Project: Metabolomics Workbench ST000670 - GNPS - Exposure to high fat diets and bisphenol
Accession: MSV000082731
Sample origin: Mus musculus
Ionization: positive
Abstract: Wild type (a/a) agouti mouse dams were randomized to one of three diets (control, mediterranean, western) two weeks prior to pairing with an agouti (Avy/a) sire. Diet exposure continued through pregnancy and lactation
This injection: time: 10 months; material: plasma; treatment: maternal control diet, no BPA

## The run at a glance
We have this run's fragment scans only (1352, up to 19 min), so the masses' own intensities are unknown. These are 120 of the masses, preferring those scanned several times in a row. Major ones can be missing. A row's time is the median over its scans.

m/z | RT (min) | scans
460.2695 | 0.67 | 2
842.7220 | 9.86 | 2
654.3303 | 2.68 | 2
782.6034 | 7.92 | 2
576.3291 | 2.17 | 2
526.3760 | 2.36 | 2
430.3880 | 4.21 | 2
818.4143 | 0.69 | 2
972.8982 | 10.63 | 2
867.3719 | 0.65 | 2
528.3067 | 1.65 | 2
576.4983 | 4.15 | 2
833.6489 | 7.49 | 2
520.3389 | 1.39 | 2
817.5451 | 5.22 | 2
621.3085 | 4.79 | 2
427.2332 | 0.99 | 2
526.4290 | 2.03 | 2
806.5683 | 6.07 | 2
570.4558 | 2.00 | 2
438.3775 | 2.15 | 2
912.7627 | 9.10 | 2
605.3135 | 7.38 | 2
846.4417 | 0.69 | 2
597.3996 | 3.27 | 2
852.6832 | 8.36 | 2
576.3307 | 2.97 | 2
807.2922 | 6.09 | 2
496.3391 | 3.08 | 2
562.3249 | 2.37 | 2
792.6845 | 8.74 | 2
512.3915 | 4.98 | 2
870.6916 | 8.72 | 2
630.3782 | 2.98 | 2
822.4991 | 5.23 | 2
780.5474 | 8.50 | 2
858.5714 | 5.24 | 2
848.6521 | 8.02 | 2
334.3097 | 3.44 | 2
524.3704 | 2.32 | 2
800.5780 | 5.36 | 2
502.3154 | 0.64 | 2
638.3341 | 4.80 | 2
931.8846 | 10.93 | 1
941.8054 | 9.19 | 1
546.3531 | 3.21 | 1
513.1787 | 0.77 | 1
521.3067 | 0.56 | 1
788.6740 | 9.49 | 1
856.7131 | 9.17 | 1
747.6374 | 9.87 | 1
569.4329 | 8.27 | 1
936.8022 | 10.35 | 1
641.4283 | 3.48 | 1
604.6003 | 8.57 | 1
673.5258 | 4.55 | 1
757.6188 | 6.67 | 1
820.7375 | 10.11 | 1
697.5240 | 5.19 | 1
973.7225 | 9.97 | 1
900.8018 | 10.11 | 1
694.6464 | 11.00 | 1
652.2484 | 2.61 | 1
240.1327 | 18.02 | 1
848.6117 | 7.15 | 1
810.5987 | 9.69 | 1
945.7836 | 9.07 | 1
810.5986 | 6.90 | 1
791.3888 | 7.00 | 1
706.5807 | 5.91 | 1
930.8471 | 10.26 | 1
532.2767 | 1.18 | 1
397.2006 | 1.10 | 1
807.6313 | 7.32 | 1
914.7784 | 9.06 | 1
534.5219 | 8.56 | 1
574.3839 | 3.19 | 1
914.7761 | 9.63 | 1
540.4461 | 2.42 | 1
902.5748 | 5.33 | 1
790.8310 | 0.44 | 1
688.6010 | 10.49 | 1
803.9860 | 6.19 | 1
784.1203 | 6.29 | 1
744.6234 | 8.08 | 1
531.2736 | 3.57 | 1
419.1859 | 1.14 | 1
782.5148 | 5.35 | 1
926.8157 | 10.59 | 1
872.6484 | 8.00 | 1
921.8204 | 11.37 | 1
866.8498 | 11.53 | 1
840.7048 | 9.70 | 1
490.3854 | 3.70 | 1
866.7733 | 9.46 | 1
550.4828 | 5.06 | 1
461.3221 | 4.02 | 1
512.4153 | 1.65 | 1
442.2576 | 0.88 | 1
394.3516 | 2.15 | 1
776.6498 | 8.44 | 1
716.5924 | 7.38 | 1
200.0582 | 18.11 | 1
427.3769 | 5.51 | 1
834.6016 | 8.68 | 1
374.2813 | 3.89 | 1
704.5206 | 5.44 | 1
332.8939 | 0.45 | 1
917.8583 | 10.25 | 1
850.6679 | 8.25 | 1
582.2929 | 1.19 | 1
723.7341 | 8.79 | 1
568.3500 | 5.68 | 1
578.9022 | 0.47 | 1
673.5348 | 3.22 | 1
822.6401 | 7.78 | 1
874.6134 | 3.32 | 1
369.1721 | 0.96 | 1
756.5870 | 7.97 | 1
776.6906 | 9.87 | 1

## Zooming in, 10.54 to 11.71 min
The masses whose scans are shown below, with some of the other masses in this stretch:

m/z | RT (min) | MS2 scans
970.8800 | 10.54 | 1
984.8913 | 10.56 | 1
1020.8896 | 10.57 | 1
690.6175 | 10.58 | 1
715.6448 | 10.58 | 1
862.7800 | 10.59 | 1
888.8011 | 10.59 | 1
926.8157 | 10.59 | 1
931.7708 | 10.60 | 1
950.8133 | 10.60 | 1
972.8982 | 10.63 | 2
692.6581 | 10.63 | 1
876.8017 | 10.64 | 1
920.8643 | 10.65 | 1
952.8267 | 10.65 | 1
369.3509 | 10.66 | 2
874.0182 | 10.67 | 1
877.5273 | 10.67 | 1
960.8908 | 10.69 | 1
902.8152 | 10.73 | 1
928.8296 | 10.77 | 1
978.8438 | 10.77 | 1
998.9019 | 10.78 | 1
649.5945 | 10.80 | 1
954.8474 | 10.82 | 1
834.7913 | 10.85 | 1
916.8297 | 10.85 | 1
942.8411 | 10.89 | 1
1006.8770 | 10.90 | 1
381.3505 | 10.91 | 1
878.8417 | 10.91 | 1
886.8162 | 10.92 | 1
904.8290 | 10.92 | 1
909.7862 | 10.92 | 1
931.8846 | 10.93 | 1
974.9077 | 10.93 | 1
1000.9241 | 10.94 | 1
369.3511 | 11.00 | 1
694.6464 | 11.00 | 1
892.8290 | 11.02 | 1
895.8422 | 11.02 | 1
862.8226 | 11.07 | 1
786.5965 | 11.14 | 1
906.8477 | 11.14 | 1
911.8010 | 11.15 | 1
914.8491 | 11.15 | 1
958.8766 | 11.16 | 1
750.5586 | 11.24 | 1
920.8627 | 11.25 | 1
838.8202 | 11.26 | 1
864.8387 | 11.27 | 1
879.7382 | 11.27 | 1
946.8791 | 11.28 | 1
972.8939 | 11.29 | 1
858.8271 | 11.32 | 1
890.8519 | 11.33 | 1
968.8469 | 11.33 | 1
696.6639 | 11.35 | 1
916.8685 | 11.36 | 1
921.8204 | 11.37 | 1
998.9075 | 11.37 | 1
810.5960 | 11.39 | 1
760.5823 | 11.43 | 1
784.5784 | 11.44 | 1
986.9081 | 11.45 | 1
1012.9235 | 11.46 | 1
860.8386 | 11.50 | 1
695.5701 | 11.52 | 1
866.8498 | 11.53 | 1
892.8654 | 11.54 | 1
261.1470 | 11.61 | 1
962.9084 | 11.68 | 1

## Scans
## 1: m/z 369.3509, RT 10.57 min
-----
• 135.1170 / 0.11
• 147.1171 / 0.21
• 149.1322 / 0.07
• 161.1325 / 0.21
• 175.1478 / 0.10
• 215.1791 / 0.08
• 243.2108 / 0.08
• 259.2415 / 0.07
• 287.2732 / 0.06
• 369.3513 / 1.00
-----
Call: Ion formula C27H45+; adduct and structure open. Class: Steroids and steroid derivatives.

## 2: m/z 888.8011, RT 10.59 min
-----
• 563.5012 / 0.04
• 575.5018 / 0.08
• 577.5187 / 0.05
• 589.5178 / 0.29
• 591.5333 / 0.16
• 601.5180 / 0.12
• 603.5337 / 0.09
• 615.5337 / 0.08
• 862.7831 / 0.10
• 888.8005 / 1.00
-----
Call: Ion formula C56H106NO6+; adduct and structure open. Class: Glycerolipids.

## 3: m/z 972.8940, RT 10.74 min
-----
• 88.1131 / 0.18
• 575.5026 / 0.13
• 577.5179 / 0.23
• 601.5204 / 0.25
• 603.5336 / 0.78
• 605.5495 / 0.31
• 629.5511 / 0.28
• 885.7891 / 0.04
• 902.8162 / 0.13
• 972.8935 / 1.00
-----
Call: Best ion formula, uncertain: C62H118NO6+.

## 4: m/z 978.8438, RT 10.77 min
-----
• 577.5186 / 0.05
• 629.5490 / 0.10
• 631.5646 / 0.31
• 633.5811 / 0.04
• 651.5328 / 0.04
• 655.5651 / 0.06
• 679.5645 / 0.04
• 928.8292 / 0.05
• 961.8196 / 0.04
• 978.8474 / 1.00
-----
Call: Best ion formula, uncertain: C63H112NO6+.

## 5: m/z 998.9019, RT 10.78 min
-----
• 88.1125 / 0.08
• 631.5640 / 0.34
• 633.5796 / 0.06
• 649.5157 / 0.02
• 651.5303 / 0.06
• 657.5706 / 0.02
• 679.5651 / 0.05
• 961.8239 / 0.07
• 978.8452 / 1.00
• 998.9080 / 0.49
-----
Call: Best ion formula, uncertain: C64H120NO6+. A better scan would help confirm this. Some main peaks are unassigned, so the spectrum may be mixed.

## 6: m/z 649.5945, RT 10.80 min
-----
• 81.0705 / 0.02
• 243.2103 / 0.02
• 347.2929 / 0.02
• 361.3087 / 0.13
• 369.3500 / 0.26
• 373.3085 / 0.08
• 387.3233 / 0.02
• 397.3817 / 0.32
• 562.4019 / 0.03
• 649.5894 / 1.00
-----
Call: Tentatively CCCCCC=CCC=CCCCCCC(=O)OC1CCC2(C)C(=CCC3C2CCC2(C)C(C(C)CCC(CC)C(C)C)CCC32)C1 or a related isomer (C45H76O2, [M+H]+). Class: Steroids and steroid derivatives.
Chance of each structure for C45H76O2 [M+H]+:
- 29% CCCCCC=CCC=CCCCCCC(=O)OC1CCC2(C)C(=CCC3C2CCC2(C)C(C(C)CCC(CC)C(C)C)CCC32)C1
- 13% CCC=CCC=CCC=CCCCCCCCC(=O)OC1CCC2(C)C(CCC3C2CCC2(C)C(C(C)CCCC(C)C)CCC32)C1
- 58% none of these

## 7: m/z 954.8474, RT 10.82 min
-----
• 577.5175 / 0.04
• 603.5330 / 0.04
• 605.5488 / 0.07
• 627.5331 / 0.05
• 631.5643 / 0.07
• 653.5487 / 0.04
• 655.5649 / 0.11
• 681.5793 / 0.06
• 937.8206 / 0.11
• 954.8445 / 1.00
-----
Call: [M+NH4]+ of TG 58:5, C61H108O6 (rule-based lipid annotation).

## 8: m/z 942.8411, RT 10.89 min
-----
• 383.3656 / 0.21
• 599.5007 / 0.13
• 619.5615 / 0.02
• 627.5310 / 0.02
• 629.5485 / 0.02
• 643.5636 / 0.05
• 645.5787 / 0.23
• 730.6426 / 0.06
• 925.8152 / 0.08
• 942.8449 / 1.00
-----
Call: Lipid: TG 57:4 (C60H108O6, [M+NH4]+).

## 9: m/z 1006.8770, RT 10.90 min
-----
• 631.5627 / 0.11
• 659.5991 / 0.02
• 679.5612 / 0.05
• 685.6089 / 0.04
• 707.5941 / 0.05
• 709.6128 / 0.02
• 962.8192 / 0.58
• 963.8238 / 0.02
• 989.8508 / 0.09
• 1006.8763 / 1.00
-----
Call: Ion formula C65H116NO6+; adduct and structure open. Class: Glycerolipids.

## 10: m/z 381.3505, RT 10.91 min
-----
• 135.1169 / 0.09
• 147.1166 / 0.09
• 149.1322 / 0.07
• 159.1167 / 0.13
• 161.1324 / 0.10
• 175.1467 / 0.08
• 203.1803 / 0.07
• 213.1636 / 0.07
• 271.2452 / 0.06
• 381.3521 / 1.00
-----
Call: Ion formula C28H45+; adduct and structure open. Class: Steroids and steroid derivatives.
Chance of each structure:
- 7% 24-Methylenecholesterol, C=C(CCC(C)C1CCC2C3CC=C4CC(O)CCC4(C)C3CCC12C)C(C)C as [M+H-H2O]+
- 4% CC(CC1=CCCCC1)C1CCC2C3CC=C4CCCCC4(C)C3CCC12C as [M+H]+
- 3% CC(C=CC(C)C(C)C)=C1CCC2C3CC=C4CCCCC4(C)C3CCC12C as [M+H]+
- 3% CCC(C)(O)CCCC(C)C1CCC2C3CC=C4CC(O)CCC4(C)C3CCC12C as [M+H-2H2O]+
- 83% none of these

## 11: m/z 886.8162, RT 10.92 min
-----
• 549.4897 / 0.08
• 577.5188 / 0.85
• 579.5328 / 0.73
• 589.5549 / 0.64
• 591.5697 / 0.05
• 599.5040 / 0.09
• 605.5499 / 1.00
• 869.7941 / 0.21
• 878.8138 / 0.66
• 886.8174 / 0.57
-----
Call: Likely formula C57H104O5 ([M+NH4]+, ion C57H108NO5+). Class: Glycerolipids.

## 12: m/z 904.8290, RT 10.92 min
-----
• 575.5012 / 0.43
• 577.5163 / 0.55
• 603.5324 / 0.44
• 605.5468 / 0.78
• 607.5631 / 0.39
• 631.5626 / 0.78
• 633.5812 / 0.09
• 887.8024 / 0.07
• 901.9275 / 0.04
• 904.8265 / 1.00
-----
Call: triacylglycerol; TG 54:2; C57H106O6; [M+NH4]+.

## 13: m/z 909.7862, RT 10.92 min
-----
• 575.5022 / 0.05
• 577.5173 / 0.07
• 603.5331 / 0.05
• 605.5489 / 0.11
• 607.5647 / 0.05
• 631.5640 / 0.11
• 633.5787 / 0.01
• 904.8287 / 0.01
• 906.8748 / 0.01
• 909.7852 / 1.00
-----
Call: Appears at about the same time as scan 12, and the two masses fit one molecule, C57H106O6, as [M+NH4]+ there and [M+Na]+ here. That would make the ion C57H106NaO6+.

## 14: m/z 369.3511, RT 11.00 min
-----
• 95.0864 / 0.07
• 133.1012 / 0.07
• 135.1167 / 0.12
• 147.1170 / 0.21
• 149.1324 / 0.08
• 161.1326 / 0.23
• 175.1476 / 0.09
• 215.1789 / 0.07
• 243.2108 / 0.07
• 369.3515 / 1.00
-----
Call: Ion formula C27H45+; adduct and structure open. Class: Steroids and steroid derivatives.

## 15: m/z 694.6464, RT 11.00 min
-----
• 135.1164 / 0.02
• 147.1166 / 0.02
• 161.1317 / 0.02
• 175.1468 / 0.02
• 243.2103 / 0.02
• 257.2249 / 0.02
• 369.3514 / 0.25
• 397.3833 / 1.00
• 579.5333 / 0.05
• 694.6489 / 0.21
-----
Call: [M+NH4]+ of C47H80O2: SE 29:1/18:2, CCCCCC=CCC=CCCCCCCCC(=O)OC1CCC2(C)C(=CCC3C2CCC2(C)C(C(C)CCC(CC)C(C)C)CCC32)C1, or an isomer much like it. Class: Steroids and steroid derivatives.
Chance of each structure for C47H80O2 [M+NH4]+:
- 46% SE 29:1/18:2, CCCCCC=CCC=CCCCCCCCC(=O)OC1CCC2(C)C(=CCC3C2CCC2(C)C(C(C)CCC(CC)C(C)C)CCC32)C1
- 9% CCCCCC1CC1CC1CC1CCCCCCCC(=O)OC1CCC2(C)C(=CCC3C2CCC2(C)C(C(C)CCCC(C)C)CCC32)C1
- 45% none of these

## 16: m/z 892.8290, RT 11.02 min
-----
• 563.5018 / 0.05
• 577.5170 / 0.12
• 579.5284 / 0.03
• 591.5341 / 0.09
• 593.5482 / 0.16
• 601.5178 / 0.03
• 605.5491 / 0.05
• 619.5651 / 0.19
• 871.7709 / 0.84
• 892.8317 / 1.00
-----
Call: triacylglycerol; TG 53:1; C56H106O6; [M+NH4]+.

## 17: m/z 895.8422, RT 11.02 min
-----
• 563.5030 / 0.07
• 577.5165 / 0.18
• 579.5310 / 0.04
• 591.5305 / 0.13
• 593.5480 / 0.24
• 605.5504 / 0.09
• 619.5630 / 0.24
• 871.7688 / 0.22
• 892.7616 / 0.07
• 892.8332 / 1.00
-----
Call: Best ion formula, uncertain: C55H111N2O6+. Another ion of the same compound would help confirm this.

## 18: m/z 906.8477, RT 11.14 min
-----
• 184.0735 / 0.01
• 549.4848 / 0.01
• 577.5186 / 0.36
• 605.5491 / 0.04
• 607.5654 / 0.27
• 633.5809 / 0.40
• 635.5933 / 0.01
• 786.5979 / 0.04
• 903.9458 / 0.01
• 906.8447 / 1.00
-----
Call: Level 3: TG 54:1 | C57H108O6 | [M+NH4]+.

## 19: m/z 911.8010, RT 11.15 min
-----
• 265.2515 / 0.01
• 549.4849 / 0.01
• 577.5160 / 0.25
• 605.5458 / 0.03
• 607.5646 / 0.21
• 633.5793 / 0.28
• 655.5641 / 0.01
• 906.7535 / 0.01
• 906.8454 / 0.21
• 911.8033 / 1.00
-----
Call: Appears at about the same time as scan 18, and together they fit one molecule, C57H108O6, as [M+NH4]+ there and [M+Na]+ here. That would make the ion C57H108NaO6+.

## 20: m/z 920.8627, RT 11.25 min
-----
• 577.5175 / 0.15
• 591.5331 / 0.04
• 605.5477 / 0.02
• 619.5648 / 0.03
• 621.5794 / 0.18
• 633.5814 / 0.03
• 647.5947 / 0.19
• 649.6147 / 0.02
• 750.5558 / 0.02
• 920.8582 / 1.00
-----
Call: triacylglycerol; TG 55:1; C58H110O6; [M+NH4]+.

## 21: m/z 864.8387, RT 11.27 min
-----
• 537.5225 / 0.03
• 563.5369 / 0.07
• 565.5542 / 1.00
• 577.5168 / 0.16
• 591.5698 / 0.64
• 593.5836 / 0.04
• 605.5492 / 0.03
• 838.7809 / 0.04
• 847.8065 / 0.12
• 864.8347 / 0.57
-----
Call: Ion formula C55H110NO5+; adduct and structure open. Class: Glycerolipids.

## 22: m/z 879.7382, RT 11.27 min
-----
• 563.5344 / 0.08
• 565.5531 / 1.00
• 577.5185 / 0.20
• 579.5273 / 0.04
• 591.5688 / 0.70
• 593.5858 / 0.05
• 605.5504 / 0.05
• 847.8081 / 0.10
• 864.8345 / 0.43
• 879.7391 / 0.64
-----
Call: Best ion formula, uncertain: C55H100NaO6+.

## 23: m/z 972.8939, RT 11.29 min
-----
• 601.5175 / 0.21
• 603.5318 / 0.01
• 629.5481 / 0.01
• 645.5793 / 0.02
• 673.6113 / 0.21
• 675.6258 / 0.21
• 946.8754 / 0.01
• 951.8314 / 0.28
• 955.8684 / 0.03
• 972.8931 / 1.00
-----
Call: Level 3: TG 59:3 | C62H114O6 | [M+NH4]+. Sum composition; the individual chains are not resolved.

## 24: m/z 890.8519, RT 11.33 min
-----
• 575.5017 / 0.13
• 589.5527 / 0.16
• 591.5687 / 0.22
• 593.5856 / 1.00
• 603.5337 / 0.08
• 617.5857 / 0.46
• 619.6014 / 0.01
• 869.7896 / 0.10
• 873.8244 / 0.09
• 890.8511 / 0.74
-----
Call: Ion formula C57H112NO5+; adduct and structure open. Class: Glycerolipids.

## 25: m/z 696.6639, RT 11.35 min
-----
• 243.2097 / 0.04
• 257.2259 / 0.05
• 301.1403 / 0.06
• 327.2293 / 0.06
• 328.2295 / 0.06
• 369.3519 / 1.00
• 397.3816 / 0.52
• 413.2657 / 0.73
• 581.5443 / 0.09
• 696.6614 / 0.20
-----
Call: [M+NH4]+ of CE 20:1, C47H82O2 (rule-based lipid annotation).

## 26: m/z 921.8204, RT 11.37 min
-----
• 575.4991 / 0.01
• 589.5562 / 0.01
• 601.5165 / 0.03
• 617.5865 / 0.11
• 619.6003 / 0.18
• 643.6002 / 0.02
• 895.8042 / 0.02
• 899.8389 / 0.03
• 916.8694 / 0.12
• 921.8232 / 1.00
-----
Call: Best ion formula, uncertain: C59H110NaO5+.

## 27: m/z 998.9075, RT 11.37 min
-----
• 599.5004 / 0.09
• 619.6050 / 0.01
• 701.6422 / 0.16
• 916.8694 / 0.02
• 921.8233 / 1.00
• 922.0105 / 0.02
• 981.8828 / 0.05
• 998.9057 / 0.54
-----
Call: Best ion formula, uncertain: C64H120NO6+.

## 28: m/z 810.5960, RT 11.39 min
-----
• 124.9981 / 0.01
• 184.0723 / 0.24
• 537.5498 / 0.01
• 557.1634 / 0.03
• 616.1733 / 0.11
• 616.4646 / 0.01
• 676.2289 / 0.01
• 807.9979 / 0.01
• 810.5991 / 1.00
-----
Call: phosphatidylcholine; PC 38:4; C46H84NO8P; [M+H]+.

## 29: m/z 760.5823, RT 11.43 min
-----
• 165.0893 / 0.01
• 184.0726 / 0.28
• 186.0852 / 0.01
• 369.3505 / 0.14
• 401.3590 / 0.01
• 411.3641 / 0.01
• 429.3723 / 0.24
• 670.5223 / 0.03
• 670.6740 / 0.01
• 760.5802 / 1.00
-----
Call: phosphatidylcholine; PC 34:1; C42H82NO8P; [M+H]+.

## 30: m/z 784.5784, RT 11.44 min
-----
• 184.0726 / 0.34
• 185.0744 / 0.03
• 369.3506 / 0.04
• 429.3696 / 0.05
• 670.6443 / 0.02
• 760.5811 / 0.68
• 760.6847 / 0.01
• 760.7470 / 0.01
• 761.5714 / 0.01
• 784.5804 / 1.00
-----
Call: Best ion formula, uncertain: C44H83NO8P+.

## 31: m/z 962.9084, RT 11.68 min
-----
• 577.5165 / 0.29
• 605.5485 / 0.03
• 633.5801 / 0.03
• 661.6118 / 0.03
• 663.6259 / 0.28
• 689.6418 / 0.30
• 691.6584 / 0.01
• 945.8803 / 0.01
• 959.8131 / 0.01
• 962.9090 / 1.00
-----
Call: Lipid: TG 58:1 (C61H116O6, [M+NH4]+). Sum composition; the individual chains are not resolved.

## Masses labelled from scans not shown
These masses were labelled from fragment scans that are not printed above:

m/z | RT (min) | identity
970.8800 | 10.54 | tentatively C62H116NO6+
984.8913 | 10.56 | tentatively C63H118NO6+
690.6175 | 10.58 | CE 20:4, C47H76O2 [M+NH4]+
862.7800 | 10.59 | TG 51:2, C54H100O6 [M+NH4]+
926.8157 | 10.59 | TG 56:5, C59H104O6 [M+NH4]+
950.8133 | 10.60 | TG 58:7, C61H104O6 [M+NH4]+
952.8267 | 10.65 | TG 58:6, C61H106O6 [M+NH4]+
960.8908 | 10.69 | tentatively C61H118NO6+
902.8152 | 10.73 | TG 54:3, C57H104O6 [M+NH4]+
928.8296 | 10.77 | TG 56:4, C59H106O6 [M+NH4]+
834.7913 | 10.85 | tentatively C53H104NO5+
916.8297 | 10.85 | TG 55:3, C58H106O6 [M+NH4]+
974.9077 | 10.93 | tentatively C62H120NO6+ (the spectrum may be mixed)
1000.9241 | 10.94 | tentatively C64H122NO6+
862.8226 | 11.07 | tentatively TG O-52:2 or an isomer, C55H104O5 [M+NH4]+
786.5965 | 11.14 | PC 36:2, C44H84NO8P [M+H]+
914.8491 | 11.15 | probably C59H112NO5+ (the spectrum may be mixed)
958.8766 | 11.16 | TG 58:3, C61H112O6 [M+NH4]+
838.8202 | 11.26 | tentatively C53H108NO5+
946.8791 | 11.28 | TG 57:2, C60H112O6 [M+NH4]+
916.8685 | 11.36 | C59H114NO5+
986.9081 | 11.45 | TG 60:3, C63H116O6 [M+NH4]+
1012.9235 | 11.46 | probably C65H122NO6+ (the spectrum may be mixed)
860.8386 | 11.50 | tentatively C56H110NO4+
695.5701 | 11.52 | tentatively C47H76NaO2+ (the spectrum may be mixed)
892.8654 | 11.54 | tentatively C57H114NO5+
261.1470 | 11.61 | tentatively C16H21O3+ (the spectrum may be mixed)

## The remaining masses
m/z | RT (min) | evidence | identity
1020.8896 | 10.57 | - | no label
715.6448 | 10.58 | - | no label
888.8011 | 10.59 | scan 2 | C56H106NO6+
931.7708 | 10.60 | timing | probably [M+Na]+ of the molecule that gives 926.8157 (TG 56:5)
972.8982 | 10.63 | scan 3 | tentatively C62H118NO6+
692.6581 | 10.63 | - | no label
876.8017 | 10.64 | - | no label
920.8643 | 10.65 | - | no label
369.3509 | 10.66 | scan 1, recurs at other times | C27H45+ (perhaps background, or a peak's tail)
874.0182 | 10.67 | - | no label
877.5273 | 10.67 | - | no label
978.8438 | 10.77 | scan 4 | tentatively C63H112NO6+
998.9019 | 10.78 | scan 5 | tentatively C64H120NO6+ (the spectrum may be mixed)
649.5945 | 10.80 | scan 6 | tentatively CCCCCC=CCC=CCCCCCC(=O)OC1CCC2(C)C(=CCC3C2CCC2(C)C(C(C)CCC(CC)C(C)C)CCC32)C1 or an isomer, C45H76O2 [M+H]+
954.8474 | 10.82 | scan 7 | TG 58:5, C61H108O6 [M+NH4]+
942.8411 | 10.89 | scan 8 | TG 57:4, C60H108O6 [M+NH4]+
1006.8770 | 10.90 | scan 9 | C65H116NO6+
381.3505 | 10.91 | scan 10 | C28H45+
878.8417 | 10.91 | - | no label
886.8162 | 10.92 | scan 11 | probably C57H104O5 [M+NH4]+
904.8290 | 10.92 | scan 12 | TG 54:2, C57H106O6 [M+NH4]+
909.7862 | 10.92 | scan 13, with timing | probably [M+Na]+ of the molecule that gives 904.8290 (TG 54:2)
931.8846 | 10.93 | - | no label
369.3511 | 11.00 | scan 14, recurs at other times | C27H45+ (perhaps background, or a peak's tail)
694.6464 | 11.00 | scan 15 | SE 29:1/18:2 or an isomer, C47H80O2 [M+NH4]+
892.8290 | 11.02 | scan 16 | TG 53:1, C56H106O6 [M+NH4]+
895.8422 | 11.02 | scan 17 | tentatively C55H111N2O6+
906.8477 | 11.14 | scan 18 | TG 54:1, C57H108O6 [M+NH4]+
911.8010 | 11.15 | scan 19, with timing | probably [M+Na]+ of the molecule that gives 906.8477 (TG 54:1)
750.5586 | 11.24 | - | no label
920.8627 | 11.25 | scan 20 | TG 55:1, C58H110O6 [M+NH4]+
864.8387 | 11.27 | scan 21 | C55H110NO5+
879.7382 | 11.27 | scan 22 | tentatively C55H100NaO6+
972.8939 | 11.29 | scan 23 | TG 59:3, C62H114O6 [M+NH4]+
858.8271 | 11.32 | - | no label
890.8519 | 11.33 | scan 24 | C57H112NO5+
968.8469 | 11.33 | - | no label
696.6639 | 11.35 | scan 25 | CE 20:1, C47H82O2 [M+NH4]+
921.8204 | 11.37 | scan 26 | tentatively C59H110NaO5+
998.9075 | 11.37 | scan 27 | tentatively C64H120NO6+
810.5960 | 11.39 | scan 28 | PC 38:4, C46H84NO8P [M+H]+
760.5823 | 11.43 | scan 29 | PC 34:1, C42H82NO8P [M+H]+
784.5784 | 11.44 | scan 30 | tentatively C44H83NO8P+
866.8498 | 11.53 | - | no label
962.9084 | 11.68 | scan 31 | TG 58:1, C61H116O6 [M+NH4]+

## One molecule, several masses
- At 10.59 min, 2 masses probably come from one molecule, TG 56:5 (C59H104O6): 926.8157 [M+NH4]+ and 931.7708 [M+Na]+.
- At 10.92 min, 2 masses probably come from one molecule, TG 54:2 (C57H106O6): 904.8290 [M+NH4]+ and 909.7862 [M+Na]+.
- At 11.14 min, 2 masses probably come from one molecule, TG 54:1 (C57H108O6): 906.8477 [M+NH4]+ and 911.8010 [M+Na]+.